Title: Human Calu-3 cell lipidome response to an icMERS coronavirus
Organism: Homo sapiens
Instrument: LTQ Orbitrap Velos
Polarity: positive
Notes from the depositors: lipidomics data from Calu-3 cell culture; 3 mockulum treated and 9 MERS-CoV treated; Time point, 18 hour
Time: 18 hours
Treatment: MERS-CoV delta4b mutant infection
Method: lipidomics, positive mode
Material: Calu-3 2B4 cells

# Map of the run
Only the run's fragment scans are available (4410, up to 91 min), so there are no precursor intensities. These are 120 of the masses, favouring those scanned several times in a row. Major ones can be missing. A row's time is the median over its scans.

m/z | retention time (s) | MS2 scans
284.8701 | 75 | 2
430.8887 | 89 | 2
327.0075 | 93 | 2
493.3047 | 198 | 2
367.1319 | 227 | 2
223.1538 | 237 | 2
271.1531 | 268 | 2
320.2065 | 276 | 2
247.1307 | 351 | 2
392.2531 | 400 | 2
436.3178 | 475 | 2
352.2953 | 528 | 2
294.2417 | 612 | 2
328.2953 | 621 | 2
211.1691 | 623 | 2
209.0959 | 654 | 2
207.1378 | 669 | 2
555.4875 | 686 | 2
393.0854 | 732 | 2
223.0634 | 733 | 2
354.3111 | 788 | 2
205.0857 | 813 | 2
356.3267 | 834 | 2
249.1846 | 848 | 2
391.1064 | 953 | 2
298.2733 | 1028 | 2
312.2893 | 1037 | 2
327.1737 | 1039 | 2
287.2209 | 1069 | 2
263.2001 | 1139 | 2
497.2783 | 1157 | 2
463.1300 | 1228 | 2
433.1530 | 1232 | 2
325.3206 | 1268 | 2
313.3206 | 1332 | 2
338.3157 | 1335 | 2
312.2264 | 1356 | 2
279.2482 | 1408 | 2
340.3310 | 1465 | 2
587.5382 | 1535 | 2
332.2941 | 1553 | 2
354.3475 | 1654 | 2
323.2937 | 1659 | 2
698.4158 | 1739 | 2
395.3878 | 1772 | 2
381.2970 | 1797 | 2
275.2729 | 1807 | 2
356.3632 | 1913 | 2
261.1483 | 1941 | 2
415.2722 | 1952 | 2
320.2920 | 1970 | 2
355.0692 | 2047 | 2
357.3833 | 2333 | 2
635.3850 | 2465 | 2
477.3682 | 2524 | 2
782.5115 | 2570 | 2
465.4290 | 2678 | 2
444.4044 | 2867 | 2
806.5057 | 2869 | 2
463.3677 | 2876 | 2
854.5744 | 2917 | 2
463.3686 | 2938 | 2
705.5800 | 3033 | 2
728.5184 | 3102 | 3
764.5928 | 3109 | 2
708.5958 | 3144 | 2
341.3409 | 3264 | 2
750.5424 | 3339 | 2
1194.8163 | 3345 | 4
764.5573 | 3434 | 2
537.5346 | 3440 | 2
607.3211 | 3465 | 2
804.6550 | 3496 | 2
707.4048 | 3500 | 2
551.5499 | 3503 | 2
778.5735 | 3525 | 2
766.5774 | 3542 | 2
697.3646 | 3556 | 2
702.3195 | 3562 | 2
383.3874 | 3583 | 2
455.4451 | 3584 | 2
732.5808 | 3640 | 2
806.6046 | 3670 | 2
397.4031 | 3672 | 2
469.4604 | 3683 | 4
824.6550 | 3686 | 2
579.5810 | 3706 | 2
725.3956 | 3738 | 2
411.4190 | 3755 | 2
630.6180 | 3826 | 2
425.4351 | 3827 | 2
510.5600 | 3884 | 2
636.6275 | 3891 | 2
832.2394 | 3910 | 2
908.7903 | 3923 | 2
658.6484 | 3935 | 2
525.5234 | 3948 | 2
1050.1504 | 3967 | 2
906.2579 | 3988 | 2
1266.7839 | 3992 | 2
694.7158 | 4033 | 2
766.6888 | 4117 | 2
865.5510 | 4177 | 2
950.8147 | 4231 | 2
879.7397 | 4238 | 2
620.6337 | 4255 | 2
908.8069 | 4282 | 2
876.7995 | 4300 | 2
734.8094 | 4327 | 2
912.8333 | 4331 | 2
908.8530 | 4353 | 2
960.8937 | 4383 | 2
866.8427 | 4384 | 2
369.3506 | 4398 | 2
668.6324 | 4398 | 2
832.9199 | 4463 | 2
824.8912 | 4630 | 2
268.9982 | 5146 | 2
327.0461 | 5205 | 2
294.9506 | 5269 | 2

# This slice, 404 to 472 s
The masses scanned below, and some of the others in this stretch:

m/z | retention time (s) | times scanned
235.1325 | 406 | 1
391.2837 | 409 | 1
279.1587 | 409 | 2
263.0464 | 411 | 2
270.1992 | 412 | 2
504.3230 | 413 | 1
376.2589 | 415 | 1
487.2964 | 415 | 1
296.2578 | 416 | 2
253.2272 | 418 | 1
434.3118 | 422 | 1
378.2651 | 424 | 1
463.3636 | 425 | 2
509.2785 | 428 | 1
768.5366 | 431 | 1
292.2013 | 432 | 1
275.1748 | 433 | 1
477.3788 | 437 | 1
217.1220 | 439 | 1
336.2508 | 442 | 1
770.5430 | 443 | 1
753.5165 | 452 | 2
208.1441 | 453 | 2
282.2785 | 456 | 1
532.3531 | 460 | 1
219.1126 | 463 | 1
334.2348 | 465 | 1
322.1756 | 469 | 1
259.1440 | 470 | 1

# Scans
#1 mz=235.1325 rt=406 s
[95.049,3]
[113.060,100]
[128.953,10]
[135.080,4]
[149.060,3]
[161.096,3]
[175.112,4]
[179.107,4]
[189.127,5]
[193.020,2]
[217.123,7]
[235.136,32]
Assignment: Ion formula C14H19O3+; adduct and structure open. Estimated probability 0.99.
Annotated peaks:
113.060 C6H9O2+
135.080 C9H11O+
179.107 C11H15O2+ (C3H4O lost)
189.127 C13H17O+ (CH2O2 lost)
217.123 C14H17O2+ (H2O lost)

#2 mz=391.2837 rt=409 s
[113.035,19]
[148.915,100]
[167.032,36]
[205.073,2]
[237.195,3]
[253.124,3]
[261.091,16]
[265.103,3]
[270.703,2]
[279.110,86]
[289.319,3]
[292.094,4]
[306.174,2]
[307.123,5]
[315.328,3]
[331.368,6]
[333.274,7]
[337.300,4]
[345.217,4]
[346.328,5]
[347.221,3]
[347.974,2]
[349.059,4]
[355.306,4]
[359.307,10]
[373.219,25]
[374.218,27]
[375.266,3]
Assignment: Tentative composition C24H39O4+. Much of the strong signal is not assigned to this ion.

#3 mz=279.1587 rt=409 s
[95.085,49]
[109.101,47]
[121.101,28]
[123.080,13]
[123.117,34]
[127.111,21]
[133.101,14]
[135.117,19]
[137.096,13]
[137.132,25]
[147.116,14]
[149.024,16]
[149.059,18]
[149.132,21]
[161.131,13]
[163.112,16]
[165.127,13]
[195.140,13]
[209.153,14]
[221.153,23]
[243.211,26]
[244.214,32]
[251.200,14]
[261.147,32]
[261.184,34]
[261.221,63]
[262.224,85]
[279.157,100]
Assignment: Ion formula C16H23O4+; adduct and structure open. Estimated probability 0.97.
Annotated peaks:
95.085 C7H11+
109.101 C8H13+
121.101 C9H13+
123.080 C8H11O+
123.117 C9H15+
127.111 C8H15O+
133.101 C10H13+
135.117 C10H15+
137.096 C9H13O+
137.132 C10H17+
147.116 C11H15+
149.024 C8H5O3+
149.059 C9H9O2+
149.132 C11H17+
161.131 C12H17+
163.112 C11H15O+
165.127 C11H17O+
209.153 C13H21O2+ (C3H2O2 lost)
221.153 C14H21O2+ (C2H2O2 lost)
279.157 C16H23O4+ (precursor)

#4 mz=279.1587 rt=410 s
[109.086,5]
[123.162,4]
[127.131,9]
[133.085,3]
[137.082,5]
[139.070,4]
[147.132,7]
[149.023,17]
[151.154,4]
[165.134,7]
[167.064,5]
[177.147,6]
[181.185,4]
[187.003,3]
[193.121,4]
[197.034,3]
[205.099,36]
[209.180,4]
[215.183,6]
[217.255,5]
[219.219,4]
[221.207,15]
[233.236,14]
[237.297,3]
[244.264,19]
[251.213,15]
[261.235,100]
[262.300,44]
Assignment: Ion formula C16H23O4+; adduct and structure open. A better scan would help confirm this. Much of the strong signal is not assigned to this ion.

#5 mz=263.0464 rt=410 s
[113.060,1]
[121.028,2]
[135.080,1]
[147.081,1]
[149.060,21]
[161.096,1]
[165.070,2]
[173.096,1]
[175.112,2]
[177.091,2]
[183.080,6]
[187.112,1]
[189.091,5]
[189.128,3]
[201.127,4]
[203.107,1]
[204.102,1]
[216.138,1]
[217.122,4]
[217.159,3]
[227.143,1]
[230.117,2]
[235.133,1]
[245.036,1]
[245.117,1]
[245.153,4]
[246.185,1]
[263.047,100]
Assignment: Mass differences fit HPO3 to 183.080, H3PO4 to 165.070. Ranked ion formulas (unconfirmed): C13H12O4P+ 0.23; C14H12ClO3+ 0.15.

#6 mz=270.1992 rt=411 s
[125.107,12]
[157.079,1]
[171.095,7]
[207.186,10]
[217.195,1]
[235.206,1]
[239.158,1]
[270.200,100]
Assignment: Tentative composition C14H28N3S+. Estimated probability 0.63.
Annotated peaks:
125.107 C7H13N2+
157.079 C7H13N2S+
171.095 C8H15N2S+ (C6H13N lost)
207.186 C13H23N2+ (CH5NS lost)
239.158 C13H23N2S+ (CH5N lost)
270.200 C14H28N3S+ (precursor)

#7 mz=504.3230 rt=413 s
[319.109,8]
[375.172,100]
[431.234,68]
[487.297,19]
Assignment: Tentative composition C29H47NO4P+. Estimated probability 0.59.
Annotated peaks:
319.109 C17H20O4P+
375.172 C21H28O4P+
431.234 C25H36O4P+ (C4H11N lost)
487.297 C29H44O4P+ (NH3 lost)
Ranked candidates for C29H43O4P [M+NH4]+:
CC(C)(C)c1cc2c(c(C(C)(C)C)c1)OP(=O)(O)Oc1c(cc(C(C)(C)C)cc1C(C)(C)C)C2: 0.47
other: 0.53

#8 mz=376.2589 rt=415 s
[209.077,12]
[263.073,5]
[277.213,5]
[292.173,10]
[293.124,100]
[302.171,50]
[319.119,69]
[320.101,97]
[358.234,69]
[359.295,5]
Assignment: Ion formula C21H34N3O3+; adduct and structure open. A better scan would help confirm this.

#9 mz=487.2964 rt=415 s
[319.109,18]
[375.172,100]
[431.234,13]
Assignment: [M+H]+ of C29H43O4P; best candidate, uncertain: CC(C)(C)c1cc2c(c(C(C)(C)C)c1)OP(=O)(O)Oc1c(cc(C(C)(C)C)cc1C(C)(C)C)C2. Estimated probability 0.54. Likely class: Organic phosphoric acids and derivatives.
Annotated peaks:
319.109 C17H20O4P+
375.172 C21H28O4P+
431.234 C25H36O4P+ (C4H8 lost)
Ranked candidates for C29H43O4P [M+H]+:
CC(C)(C)c1cc2c(c(C(C)(C)C)c1)OP(=O)(O)Oc1c(cc(C(C)(C)C)cc1C(C)(C)C)C2: 0.54
CC(C)(C)c1ccc2c(C(C)(C)C)c1Cc1c(C(C)(C)C)ccc(c1C(C)(C)C)OP(=O)(O)O2: 0.04
COP1(=O)Oc2c(cc(C(C)(C)C)cc2C(C)(C)C)-c2cc(C(C)(C)C)cc(C(C)(C)C)c2O1: 0.04
CC(C)(C)c1cc2c(c(C(C)(C)C)c1)Cc1c(cc(C(C)(C)C)cc1C(C)(C)C)OP(=O)(O)O2: 0.04
other: 0.34

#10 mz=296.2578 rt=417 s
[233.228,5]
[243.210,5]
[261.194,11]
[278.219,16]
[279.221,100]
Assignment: Ion formula C18H34NO2+; adduct and structure open.

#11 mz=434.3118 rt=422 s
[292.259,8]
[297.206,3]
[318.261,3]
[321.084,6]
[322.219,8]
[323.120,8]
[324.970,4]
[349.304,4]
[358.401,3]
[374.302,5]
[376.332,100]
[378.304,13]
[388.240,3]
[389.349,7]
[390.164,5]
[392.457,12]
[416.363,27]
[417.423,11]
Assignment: Tentative composition C23H40N5O3+. A better scan would help confirm this. Much of the strong signal is not assigned to this ion.

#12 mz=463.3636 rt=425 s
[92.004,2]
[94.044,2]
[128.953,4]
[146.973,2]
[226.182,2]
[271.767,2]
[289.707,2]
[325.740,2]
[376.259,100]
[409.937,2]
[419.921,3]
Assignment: Ranked ion formulas (unconfirmed): C26H47N4O3+ 0.09.

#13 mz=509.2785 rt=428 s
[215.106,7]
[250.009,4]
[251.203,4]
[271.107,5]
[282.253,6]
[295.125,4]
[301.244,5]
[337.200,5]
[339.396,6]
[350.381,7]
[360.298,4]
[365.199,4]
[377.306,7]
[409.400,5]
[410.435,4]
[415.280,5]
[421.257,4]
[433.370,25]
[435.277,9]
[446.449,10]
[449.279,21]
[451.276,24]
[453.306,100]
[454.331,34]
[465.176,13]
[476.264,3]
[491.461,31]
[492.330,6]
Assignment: Tentative composition C29H43NaO4P+. This ion alone may not settle the call.

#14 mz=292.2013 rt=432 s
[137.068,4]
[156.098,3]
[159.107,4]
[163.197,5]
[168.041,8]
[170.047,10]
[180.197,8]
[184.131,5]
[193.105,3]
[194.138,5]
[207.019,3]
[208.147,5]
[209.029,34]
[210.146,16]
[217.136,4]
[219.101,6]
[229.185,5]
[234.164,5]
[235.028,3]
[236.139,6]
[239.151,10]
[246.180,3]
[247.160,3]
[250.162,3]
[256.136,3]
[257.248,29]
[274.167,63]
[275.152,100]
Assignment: Tentative composition C16H26N3O2+. A better scan would help confirm this. Much of the strong signal is not assigned to this ion.

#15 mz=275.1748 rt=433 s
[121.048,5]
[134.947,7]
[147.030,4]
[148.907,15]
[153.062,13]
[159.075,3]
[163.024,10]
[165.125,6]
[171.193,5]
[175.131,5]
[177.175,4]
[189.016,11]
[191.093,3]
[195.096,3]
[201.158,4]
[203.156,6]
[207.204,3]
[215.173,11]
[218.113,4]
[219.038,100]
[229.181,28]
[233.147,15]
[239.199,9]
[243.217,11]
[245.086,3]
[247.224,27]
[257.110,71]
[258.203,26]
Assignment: Tentative composition C16H23N2O2+. A better scan would help confirm this. Much of the strong signal is not assigned to this ion.

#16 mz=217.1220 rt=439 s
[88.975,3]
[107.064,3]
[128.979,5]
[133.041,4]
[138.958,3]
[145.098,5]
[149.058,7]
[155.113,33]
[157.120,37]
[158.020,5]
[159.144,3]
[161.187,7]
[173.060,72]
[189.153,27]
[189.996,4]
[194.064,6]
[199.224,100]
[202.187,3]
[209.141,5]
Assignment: Tentative composition C14H17O2+. A better scan would help confirm this. Much of the strong signal is not assigned to this ion.

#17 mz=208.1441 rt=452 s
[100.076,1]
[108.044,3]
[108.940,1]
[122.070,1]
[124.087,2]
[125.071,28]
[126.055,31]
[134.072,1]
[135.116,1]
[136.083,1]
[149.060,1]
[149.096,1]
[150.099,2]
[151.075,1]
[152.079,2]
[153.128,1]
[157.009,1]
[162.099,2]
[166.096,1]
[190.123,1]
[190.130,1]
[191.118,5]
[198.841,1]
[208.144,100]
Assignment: Tentative composition C11H18N3O+. Estimated probability 0.77.
Annotated peaks:
108.044 C6H6NO+
124.087 C6H10N3+ (C5H8O lost)
125.071 C6H9N2O+ (C5H9N lost)
191.118 C11H15N2O+ (NH3 lost)
208.144 C11H18N3O+ (precursor)

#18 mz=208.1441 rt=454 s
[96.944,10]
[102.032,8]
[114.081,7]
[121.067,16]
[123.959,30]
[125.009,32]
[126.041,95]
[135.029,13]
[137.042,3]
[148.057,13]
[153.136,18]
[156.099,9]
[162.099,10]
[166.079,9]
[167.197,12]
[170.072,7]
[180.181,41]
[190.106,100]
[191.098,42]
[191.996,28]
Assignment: Tentative composition C11H18N3O+. A better scan would help confirm this. Much of the strong signal is not assigned to this ion.

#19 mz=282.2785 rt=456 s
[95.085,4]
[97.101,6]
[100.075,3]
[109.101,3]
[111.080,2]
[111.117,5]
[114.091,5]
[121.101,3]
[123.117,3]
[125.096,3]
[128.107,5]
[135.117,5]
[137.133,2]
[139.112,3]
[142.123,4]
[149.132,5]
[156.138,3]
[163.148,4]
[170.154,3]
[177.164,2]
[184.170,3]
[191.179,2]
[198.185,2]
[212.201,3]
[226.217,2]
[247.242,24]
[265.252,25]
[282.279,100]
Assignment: Tentatively the lipid FA 18:1 amide (C18H35NO, [M+H]+). Estimated probability 0.61.
Annotated peaks:
95.085 C7H11+
97.101 C7H13+
100.075 C5H10NO+
109.101 C8H13+
111.080 C7H11O+
111.117 C8H15+
114.091 C6H12NO+
121.101 C9H13+
123.117 C9H15+
125.096 C8H13O+
128.107 C7H14NO+
135.117 C10H15+
137.133 C10H17+
139.112 C9H15O+
142.123 C8H16NO+
149.132 C11H17+
156.138 C9H18NO+
170.154 C10H20NO+
184.170 C11H22NO+ (C7H14 lost)
198.185 C12H24NO+ (C6H12 lost)
212.201 C13H26NO+ (C5H10 lost)
226.217 C14H28NO+ (C4H8 lost)
247.242 C18H31+ (H2O + NH3 lost)
265.252 C18H33O+ (NH3 lost)
282.279 C18H36NO+ (precursor)

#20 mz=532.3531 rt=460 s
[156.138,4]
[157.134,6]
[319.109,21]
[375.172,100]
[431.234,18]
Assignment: Low-mass fragments fit 157.134 C8H17N2O+. Ranked ion formulas (unconfirmed): C33H46N3O3+ 0.17.

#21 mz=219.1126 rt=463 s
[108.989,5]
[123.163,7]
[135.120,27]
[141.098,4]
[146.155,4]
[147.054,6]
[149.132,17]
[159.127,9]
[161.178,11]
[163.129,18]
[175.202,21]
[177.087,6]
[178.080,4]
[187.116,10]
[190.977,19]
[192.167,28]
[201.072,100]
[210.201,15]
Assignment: Tentative composition C12H15N2O2+. A better scan would help confirm this. Much of the strong signal is not assigned to this ion.

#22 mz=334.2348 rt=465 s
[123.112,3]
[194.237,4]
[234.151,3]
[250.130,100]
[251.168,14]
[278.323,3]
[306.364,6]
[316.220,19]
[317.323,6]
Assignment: Ion formula C18H33NNaO3+; adduct and structure open. This ion alone may not settle the call. Much of the strong signal is not assigned to this ion.

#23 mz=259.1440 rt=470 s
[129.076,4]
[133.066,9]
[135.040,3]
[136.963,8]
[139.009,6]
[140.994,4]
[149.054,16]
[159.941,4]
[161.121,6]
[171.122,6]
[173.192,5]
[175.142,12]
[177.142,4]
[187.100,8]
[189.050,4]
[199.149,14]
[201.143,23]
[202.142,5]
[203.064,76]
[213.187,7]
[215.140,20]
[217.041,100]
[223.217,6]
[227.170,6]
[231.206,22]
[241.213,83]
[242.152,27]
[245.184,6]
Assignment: Ion formula C15H19N2O2+; adduct and structure open. A better scan would help confirm this. Much of the strong signal is not assigned to this ion.

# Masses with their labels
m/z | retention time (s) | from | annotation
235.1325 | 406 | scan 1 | C14H19O3+
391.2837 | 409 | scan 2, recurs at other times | tentatively C24H39O4+ (the spectrum may be mixed) (perhaps background, or a peak's tail)
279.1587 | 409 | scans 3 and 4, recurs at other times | C16H23O4+ (perhaps background, or a peak's tail)
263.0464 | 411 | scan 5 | unlabelled
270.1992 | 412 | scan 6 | tentatively C14H28N3S+
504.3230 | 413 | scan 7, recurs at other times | tentatively C29H47NO4P+ (perhaps background, or a peak's tail)
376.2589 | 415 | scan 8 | probably C21H34N3O3+
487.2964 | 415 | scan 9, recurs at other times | tentatively CC(C)(C)c1cc2c(c(C(C)(C)C)c1)OP(=O)(O)Oc1c(cc(C(C)(C)C)cc1C(C)(C)C)C2, C29H43O4P [M+H]+, usually a lab contaminant (perhaps background, or a peak's tail)
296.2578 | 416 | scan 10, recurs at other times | probably C18H34NO2+ (perhaps background, or a peak's tail)
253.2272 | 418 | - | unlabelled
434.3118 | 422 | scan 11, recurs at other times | tentatively C23H40N5O3+ (the spectrum may be mixed) (perhaps background, or a peak's tail)
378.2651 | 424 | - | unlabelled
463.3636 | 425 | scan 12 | unlabelled
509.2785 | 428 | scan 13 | tentatively C29H43NaO4P+
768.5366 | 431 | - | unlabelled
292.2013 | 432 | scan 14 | tentatively C16H26N3O2+ (the spectrum may be mixed)
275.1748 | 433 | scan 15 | tentatively C16H23N2O2+ (the spectrum may be mixed)
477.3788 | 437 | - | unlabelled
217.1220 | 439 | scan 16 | tentatively C14H17O2+ (the spectrum may be mixed)
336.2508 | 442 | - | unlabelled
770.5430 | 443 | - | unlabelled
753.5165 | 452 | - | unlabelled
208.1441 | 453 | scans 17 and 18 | tentatively C11H18N3O+
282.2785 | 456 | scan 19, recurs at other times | tentatively FA 18:1 amide, C18H35NO [M+H]+, usually a lab contaminant (perhaps background, or a peak's tail)
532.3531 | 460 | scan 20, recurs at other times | unlabelled (perhaps background, or a peak's tail)
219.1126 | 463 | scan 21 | tentatively C12H15N2O2+ (the spectrum may be mixed)
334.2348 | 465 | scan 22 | probably C18H33NNaO3+ (the spectrum may be mixed)
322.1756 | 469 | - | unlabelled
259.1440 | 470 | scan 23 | probably C15H19N2O2+ (the spectrum may be mixed)